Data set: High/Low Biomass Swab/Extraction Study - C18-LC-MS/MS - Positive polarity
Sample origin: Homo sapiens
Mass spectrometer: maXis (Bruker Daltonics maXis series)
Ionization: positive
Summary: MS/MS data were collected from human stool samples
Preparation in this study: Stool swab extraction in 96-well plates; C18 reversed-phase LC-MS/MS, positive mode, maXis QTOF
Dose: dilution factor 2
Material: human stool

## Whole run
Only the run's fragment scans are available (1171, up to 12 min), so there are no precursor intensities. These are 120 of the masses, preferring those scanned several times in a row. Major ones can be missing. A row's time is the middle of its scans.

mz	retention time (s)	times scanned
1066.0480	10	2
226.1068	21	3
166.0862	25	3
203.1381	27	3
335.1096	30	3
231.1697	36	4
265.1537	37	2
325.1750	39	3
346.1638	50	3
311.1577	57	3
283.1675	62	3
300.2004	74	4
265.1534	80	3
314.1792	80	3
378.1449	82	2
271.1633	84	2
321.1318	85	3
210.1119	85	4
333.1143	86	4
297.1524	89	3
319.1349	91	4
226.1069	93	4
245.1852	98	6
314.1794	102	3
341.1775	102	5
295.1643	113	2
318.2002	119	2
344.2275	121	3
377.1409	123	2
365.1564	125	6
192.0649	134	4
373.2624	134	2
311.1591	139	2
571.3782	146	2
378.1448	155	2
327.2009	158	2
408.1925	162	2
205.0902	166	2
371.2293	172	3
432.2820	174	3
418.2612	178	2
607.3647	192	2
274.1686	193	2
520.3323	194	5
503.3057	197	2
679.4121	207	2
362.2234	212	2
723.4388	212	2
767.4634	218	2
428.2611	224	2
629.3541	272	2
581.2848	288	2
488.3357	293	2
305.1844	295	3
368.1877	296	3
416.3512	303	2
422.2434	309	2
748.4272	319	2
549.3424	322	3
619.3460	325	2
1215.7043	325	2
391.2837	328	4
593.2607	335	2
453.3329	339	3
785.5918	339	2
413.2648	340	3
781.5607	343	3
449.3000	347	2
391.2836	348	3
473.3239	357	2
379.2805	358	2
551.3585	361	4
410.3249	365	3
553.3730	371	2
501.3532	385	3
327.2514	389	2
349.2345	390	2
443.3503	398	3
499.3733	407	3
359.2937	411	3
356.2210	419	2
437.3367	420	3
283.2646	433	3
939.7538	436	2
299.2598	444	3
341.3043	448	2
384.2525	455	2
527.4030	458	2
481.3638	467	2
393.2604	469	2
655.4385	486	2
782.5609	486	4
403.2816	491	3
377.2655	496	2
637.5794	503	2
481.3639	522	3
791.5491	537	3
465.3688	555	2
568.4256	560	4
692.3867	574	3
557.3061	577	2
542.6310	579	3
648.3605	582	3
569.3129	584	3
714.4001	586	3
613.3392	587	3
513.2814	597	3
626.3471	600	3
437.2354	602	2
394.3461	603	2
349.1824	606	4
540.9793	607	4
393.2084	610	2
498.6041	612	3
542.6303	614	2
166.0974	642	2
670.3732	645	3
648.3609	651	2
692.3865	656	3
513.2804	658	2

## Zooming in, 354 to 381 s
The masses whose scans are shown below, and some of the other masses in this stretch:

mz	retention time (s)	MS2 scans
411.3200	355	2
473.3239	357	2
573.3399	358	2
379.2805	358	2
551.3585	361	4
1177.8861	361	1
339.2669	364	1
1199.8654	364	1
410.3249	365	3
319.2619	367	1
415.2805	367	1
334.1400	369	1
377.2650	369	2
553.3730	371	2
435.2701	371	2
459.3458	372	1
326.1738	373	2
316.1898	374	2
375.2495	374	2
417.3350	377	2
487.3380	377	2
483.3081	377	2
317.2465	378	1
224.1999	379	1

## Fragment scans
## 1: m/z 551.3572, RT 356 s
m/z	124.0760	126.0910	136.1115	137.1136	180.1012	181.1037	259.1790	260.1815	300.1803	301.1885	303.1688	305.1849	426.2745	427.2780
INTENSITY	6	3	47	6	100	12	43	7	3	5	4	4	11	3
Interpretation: Small ions: 136.1115 C9H14N+, 124.0760 C7H10NO+.

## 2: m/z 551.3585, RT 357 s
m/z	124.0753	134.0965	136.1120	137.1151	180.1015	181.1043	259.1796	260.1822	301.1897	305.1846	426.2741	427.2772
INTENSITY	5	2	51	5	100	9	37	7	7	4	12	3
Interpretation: Small ions: 136.1120 C9H14N+, 124.0753 C7H10NO+.

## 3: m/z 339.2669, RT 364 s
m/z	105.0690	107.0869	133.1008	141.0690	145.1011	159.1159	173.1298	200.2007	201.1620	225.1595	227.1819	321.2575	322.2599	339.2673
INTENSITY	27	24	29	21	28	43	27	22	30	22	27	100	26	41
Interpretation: Best ion formula, uncertain: C24H35O+.

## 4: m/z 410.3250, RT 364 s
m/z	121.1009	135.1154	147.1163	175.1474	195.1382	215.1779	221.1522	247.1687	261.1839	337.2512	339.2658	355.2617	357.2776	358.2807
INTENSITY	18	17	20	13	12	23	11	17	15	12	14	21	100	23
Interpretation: Likely ChenoDeoxyCholic acid, CC(CCC(=O)O)C1CCC2C3C(O)CC4CC(O)CCC4(C)C3CCC12C or a close isomer (C24H40O4, [M+NH4]+). Confidence 0.80. Class: Steroids and steroid derivatives.
Fragment ions: 357.2776 C24H37O2+ loss of 2 H2O + NH3; 339.2658 C24H35O+; 221.1522 C14H21O2+; 215.1779 C16H23+; 195.1382 C12H19O2+; 175.1474 C13H19+; 147.1163 C11H15+; 135.1154 C10H15+; 121.1009 C9H13+

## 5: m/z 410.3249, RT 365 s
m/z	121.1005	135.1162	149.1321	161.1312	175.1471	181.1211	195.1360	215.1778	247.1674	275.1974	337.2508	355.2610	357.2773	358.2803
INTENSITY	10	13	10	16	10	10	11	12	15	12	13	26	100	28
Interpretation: Likely ChenoDeoxyCholic acid, CC(CCC(=O)O)C1CCC2C3C(O)CC4CC(O)CCC4(C)C3CCC12C or a close isomer (C24H40O4, [M+NH4]+). Confidence 0.80. Class: Steroids and steroid derivatives.
Fragment ions: 357.2773 C24H37O2+ loss of 2 H2O + NH3; 215.1778 C16H23+; 181.1211 C11H17O2+; 175.1471 C13H19+; 161.1312 C12H17+; 149.1321 C11H17+; 135.1162 C10H15+; 121.1005 C9H13+

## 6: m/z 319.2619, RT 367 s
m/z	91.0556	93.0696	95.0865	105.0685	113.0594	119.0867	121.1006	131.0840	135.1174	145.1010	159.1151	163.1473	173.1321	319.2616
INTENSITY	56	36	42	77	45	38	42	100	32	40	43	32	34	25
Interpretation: Ion formula C21H35O2+; adduct and structure open.

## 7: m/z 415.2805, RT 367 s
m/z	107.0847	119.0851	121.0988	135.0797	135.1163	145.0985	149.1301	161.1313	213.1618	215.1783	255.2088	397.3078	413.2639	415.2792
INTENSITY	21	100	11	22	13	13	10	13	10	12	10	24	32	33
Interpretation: Comes out with scan 4, and together they fit one molecule, C24H40O4, as [M+NH4]+ there and [M+Na]+ here. That would make the ion C24H40NaO4+.
Structure candidates for C24H40O4 [M+Na]+, most likely first: Deoxycholic acid, CC(CCC(=O)O)C1CCC2C3CCC4CC(O)CCC4(C)C3CC(O)C12C (20%); CC(CCC(=O)O)C1CCC2C3CCC4CC(O)CCC4(C)C3C(O)CC12C (8%); ChenoDeoxyCholic acid, CC(CCC(=O)O)C1CCC2C3C(O)CC4CC(O)CCC4(C)C3CCC12C (8%); Isodeoxycholic acid, CC(CCC(=O)O)C1CCC2C3C(O)CC4CCCCC4(C)C3CC(O)C12C (7%); CC(CCC(=O)O)C1CC(O)C2C3CCC4CC(O)CCC4(C)C3CCC12C (6%); none of these (51%)
Fragment ions: 415.2792 precursor; 255.2088 C19H27+; 215.1783 C16H23+; 161.1313 C12H17+; 135.1163 C10H15+; 135.0797 C9H11O+; 119.0851 C9H11+; 107.0847 C8H11+

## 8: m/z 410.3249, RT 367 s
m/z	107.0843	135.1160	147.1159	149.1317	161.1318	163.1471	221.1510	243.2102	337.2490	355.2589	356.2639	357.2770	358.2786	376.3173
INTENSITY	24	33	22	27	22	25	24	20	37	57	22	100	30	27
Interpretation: Likely Deoxycholic acid, CC(CCC(=O)O)C1CCC2C3CCC4CC(O)CCC4(C)C3CC(O)C12C or a close isomer (C24H40O4, [M+NH4]+).

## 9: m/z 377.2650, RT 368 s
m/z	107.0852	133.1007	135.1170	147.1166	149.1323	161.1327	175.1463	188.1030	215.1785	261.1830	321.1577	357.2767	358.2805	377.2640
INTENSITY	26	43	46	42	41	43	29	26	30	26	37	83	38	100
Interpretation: Small ions: 149.1323 C11H17+, 147.1166 C11H15+, 135.1170 C10H15+, 133.1007 C10H13+, 107.0852 C8H11+.

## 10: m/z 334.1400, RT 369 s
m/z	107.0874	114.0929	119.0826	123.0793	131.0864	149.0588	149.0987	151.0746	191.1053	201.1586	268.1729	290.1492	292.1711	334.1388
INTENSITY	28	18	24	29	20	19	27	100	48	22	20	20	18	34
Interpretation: Best ion formula, uncertain: C19H21NNaO3+. Another ion of the same compound would help confirm this.

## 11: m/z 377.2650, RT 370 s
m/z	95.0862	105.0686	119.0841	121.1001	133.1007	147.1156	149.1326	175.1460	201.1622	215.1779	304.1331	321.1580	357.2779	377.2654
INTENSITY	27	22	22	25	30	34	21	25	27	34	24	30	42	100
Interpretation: Small ions: 149.1326 C11H17+, 147.1156 C11H15+, 133.1007 C10H13+, 121.1001 C9H13+.

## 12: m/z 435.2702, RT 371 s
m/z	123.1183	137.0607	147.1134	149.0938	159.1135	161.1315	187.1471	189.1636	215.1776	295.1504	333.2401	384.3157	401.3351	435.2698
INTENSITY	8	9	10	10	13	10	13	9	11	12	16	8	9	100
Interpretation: Best ion formula, uncertain: C23H40NaO6+. Confidence 0.55.
Fragment ions: 435.2698 precursor; 295.1504 C14H24NaO5+; 189.1636 C14H21+; 187.1471 C14H19+; 161.1315 C12H17+; 149.0938 C8H14NaO+

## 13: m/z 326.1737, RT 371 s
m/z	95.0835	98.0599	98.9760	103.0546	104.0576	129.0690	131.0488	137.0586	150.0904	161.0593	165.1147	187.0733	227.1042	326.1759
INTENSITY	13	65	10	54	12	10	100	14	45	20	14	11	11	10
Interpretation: Best ion formula, uncertain: C20H24NO3+. Confidence 0.90.
Structure candidates for C20H23NO3 [M+H]+, most likely first: CCOC(CNC(=O)C=Cc1ccccc1)c1ccc(OC)cc1 (14%); none of these (86%)
Fragment ions: 326.1759 precursor; 165.1147 C10H15NO+•; 161.0593 C10H9O2+; 150.0904 C9H12NO+; 137.0586 C8H9O2+; 131.0488 C9H7O+; 129.0690 C10H9+; 103.0546 C8H7+; 98.0599 C5H8NO+

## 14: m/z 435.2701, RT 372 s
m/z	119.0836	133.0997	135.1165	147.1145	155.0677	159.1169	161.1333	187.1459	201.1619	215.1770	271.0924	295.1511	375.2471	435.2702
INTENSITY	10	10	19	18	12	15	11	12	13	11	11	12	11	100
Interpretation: Best ion formula, uncertain: C23H40NaO6+. Confidence 0.55.
Fragment ions: 435.2702 precursor; 295.1511 C14H24NaO5+; 159.1169 C12H15+; 155.0677 C6H12NaO3+; 135.1165 C10H15+; 133.0997 C10H13+

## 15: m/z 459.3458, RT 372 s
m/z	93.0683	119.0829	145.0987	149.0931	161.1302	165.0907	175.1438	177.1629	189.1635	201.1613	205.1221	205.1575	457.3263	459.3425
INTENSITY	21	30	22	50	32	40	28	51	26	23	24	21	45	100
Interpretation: Ion formula C29H47O4+; adduct and structure open.

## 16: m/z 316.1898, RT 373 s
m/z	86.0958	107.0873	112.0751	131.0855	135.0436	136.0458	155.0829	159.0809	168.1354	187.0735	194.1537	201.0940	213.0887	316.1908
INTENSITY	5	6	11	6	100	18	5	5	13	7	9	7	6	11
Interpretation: Likely piperettine, O=C(CCCCC=Cc1ccc2c(c1)OCO2)N1CCCCC1 (C19H25NO3, [M+H]+). Confidence 0.76.
Structure candidates for C19H25NO3 [M+H]+, most likely first: piperettine, O=C(CCCCC=Cc1ccc2c(c1)OCO2)N1CCCCC1 (76%); none of these (24%)
Fragment ions: 316.1908 precursor; 194.1537 C12H20NO+ (*C=CCCCCC(=O)N1CCCCC1); 135.0436 C8H7O2+; 131.0855 C10H11+; 112.0751 C6H10NO+ (*C(=O)N1CCCCC1); 86.0958 C5H12N+ (*N1CCCCC1)

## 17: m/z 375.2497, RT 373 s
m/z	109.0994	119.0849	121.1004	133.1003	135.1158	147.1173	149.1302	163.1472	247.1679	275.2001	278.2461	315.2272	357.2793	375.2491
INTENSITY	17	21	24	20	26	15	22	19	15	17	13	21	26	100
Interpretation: Best ion formula, uncertain: C21H36NaO4+. Confidence 0.54.
Fragment ions: 375.2491 precursor; 315.2272 C19H32NaO2+ loss of C2H4O2; 275.2001 C18H27O2+; 247.1679 C16H23O2+; 163.1472 C12H19+; 147.1173 C11H15+; 135.1158 C10H15+; 133.1003 C10H13+; 121.1004 C9H13+; 119.0849 C9H11+

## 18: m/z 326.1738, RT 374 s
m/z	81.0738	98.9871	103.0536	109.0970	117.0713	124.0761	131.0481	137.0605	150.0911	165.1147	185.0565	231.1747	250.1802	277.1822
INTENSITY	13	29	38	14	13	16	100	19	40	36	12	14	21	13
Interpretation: Ion C20H24NO3+, likely [M+H]+ of C20H23NO3; structure open.

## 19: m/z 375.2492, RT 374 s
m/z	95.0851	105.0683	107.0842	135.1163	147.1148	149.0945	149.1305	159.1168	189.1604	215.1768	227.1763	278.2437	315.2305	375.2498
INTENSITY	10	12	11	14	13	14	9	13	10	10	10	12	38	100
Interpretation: Best ion formula, uncertain: C21H36NaO4+. Confidence 0.56.
Fragment ions: 375.2498 precursor; 315.2305 C21H31O2+; 159.1168 C12H15+; 135.1163 C10H15+; 107.0842 C8H11+; 95.0851 C7H11+

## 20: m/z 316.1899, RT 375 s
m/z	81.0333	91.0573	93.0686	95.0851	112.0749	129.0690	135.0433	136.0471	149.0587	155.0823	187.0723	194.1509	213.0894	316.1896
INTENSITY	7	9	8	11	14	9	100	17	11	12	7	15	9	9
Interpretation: Ion C19H26NO3+, likely [M+H]+ of C19H25NO3; structure open. Confidence 0.82.
Structure candidates for C19H25NO3 [M+H]+, most likely first: piperettine, O=C(CCCCC=Cc1ccc2c(c1)OCO2)N1CCCCC1 (14%); none of these (86%)
Fragment ions: 316.1896 precursor; 213.0894 C14H13O2+; 149.0587 C9H9O2+; 135.0433 C8H7O2+; 129.0690 C10H9+; 112.0749 C6H10NO+; 95.0851 C7H11+; 93.0686 C7H9+; 81.0333 C5H5O+

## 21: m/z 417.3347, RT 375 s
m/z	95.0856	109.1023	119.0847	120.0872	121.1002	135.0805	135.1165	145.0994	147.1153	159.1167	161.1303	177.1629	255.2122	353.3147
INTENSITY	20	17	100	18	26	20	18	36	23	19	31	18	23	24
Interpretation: Ion formula C27H45O3+; adduct and structure open.

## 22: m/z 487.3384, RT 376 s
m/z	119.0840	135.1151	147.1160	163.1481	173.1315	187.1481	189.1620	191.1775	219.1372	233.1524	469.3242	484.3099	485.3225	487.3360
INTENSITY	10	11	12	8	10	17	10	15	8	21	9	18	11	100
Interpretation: Small ions: 173.1315 C13H17+, 163.1481 C12H19+, 147.1160 C11H15+.

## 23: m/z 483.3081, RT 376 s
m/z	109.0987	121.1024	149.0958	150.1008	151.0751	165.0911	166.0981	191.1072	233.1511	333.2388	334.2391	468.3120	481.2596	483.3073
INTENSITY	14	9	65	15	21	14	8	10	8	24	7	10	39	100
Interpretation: Small ions: 165.0911 C10H13O2+, 149.0958 C10H13O+.

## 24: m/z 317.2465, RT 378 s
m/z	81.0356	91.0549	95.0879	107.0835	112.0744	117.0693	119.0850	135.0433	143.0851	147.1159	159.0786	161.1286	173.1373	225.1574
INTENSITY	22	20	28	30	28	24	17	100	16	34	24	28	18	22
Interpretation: Ion formula C21H33O2+; adduct and structure open. Some main peaks are unassigned, so the spectrum may be mixed.

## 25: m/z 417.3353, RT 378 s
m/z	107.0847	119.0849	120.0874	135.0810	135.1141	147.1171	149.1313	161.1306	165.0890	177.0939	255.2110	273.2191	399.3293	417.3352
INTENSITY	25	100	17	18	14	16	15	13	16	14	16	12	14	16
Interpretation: Ion formula C27H45O3+; adduct and structure open. Confidence 0.99. Class: Steroids and steroid derivatives.
Structure candidates for C27H44O3 [M+H]+, most likely first: Calcitriol, C=C1C(=CC=C2CCCC3(C)C2CCC3C(C)CCCC(C)(C)O)CC(O)CC1O (25%); Secalciferol, C=C1CCC(O)CC1=CC=C1CCCC2(C)C1CCC2C(C)CCC(O)C(C)(C)O (16%); 20S,23-dihydroxycholecalciferol, C=C1CCC(O)CC1=CC=C1CCCC2(C)C1CCC2C(C)(O)CC(O)CC(C)C (16%); Tacalcitol, C=C1C(=CC=C2CCCC3(C)C2CCC3C(C)CCC(O)C(C)C)CC(O)CC1O (15%); 20S,24S-dihydroxycholecalciferol, C=C1CCC(O)CC1=CC=C1CCCC2(C)C1CCC2C(C)(O)CCC(O)C(C)C (8%); none of these (20%)
Fragment ions: 417.3352 precursor; 273.2191 C19H29O+; 255.2110 C19H27+; 149.1313 C11H17+; 147.1171 C11H15+; 119.0849 C9H11+; 107.0847 C8H11+

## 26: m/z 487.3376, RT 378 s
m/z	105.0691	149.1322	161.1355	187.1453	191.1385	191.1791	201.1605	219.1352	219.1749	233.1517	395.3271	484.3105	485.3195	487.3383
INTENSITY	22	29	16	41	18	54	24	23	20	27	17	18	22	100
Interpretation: Small ions: 149.1322 C11H17+, 105.0691 C8H9+. Formula candidates: C28H48NaO5+, score 0.11.

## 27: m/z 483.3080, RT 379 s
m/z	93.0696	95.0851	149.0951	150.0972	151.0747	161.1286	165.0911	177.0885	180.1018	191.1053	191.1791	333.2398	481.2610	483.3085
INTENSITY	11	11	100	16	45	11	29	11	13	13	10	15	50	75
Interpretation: Small ions: 165.0911 C10H13O2+, 95.0851 C7H11+, 93.0696 C7H9+.

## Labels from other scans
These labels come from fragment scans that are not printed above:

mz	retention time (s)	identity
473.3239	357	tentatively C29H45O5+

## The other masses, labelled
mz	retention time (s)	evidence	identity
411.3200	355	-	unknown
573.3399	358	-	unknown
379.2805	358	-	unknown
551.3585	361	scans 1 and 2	unknown
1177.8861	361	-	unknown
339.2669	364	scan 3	tentatively C24H35O+
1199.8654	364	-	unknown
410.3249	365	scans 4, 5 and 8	likely ChenoDeoxyCholic acid or an isomer, C24H40O4 [M+NH4]+
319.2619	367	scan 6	probably C21H35O2+
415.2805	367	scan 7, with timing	probably [M+Na]+ of the molecule that gives 410.3249 (likely ChenoDeoxyCholic acid or an isomer)
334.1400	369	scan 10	tentatively C19H21NNaO3+
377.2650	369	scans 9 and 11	unknown
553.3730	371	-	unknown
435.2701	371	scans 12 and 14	tentatively C23H40NaO6+
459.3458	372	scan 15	probably C29H47O4+
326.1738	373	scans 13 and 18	probably C20H23NO3 [M+H]+
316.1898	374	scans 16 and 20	likely piperettine, C19H25NO3 [M+H]+
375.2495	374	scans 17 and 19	tentatively C21H36NaO4+
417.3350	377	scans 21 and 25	probably C27H45O3+
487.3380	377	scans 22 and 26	unknown
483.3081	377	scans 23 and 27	unknown
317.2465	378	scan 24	probably C21H33O2+ (the spectrum may be mixed)
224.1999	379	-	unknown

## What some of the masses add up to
- At 365 s, 2 masses probably come from one molecule, likely ChenoDeoxyCholic acid or an isomer (C24H40O4): 410.3249 [M+NH4]+ and 415.2805 [M+Na]+.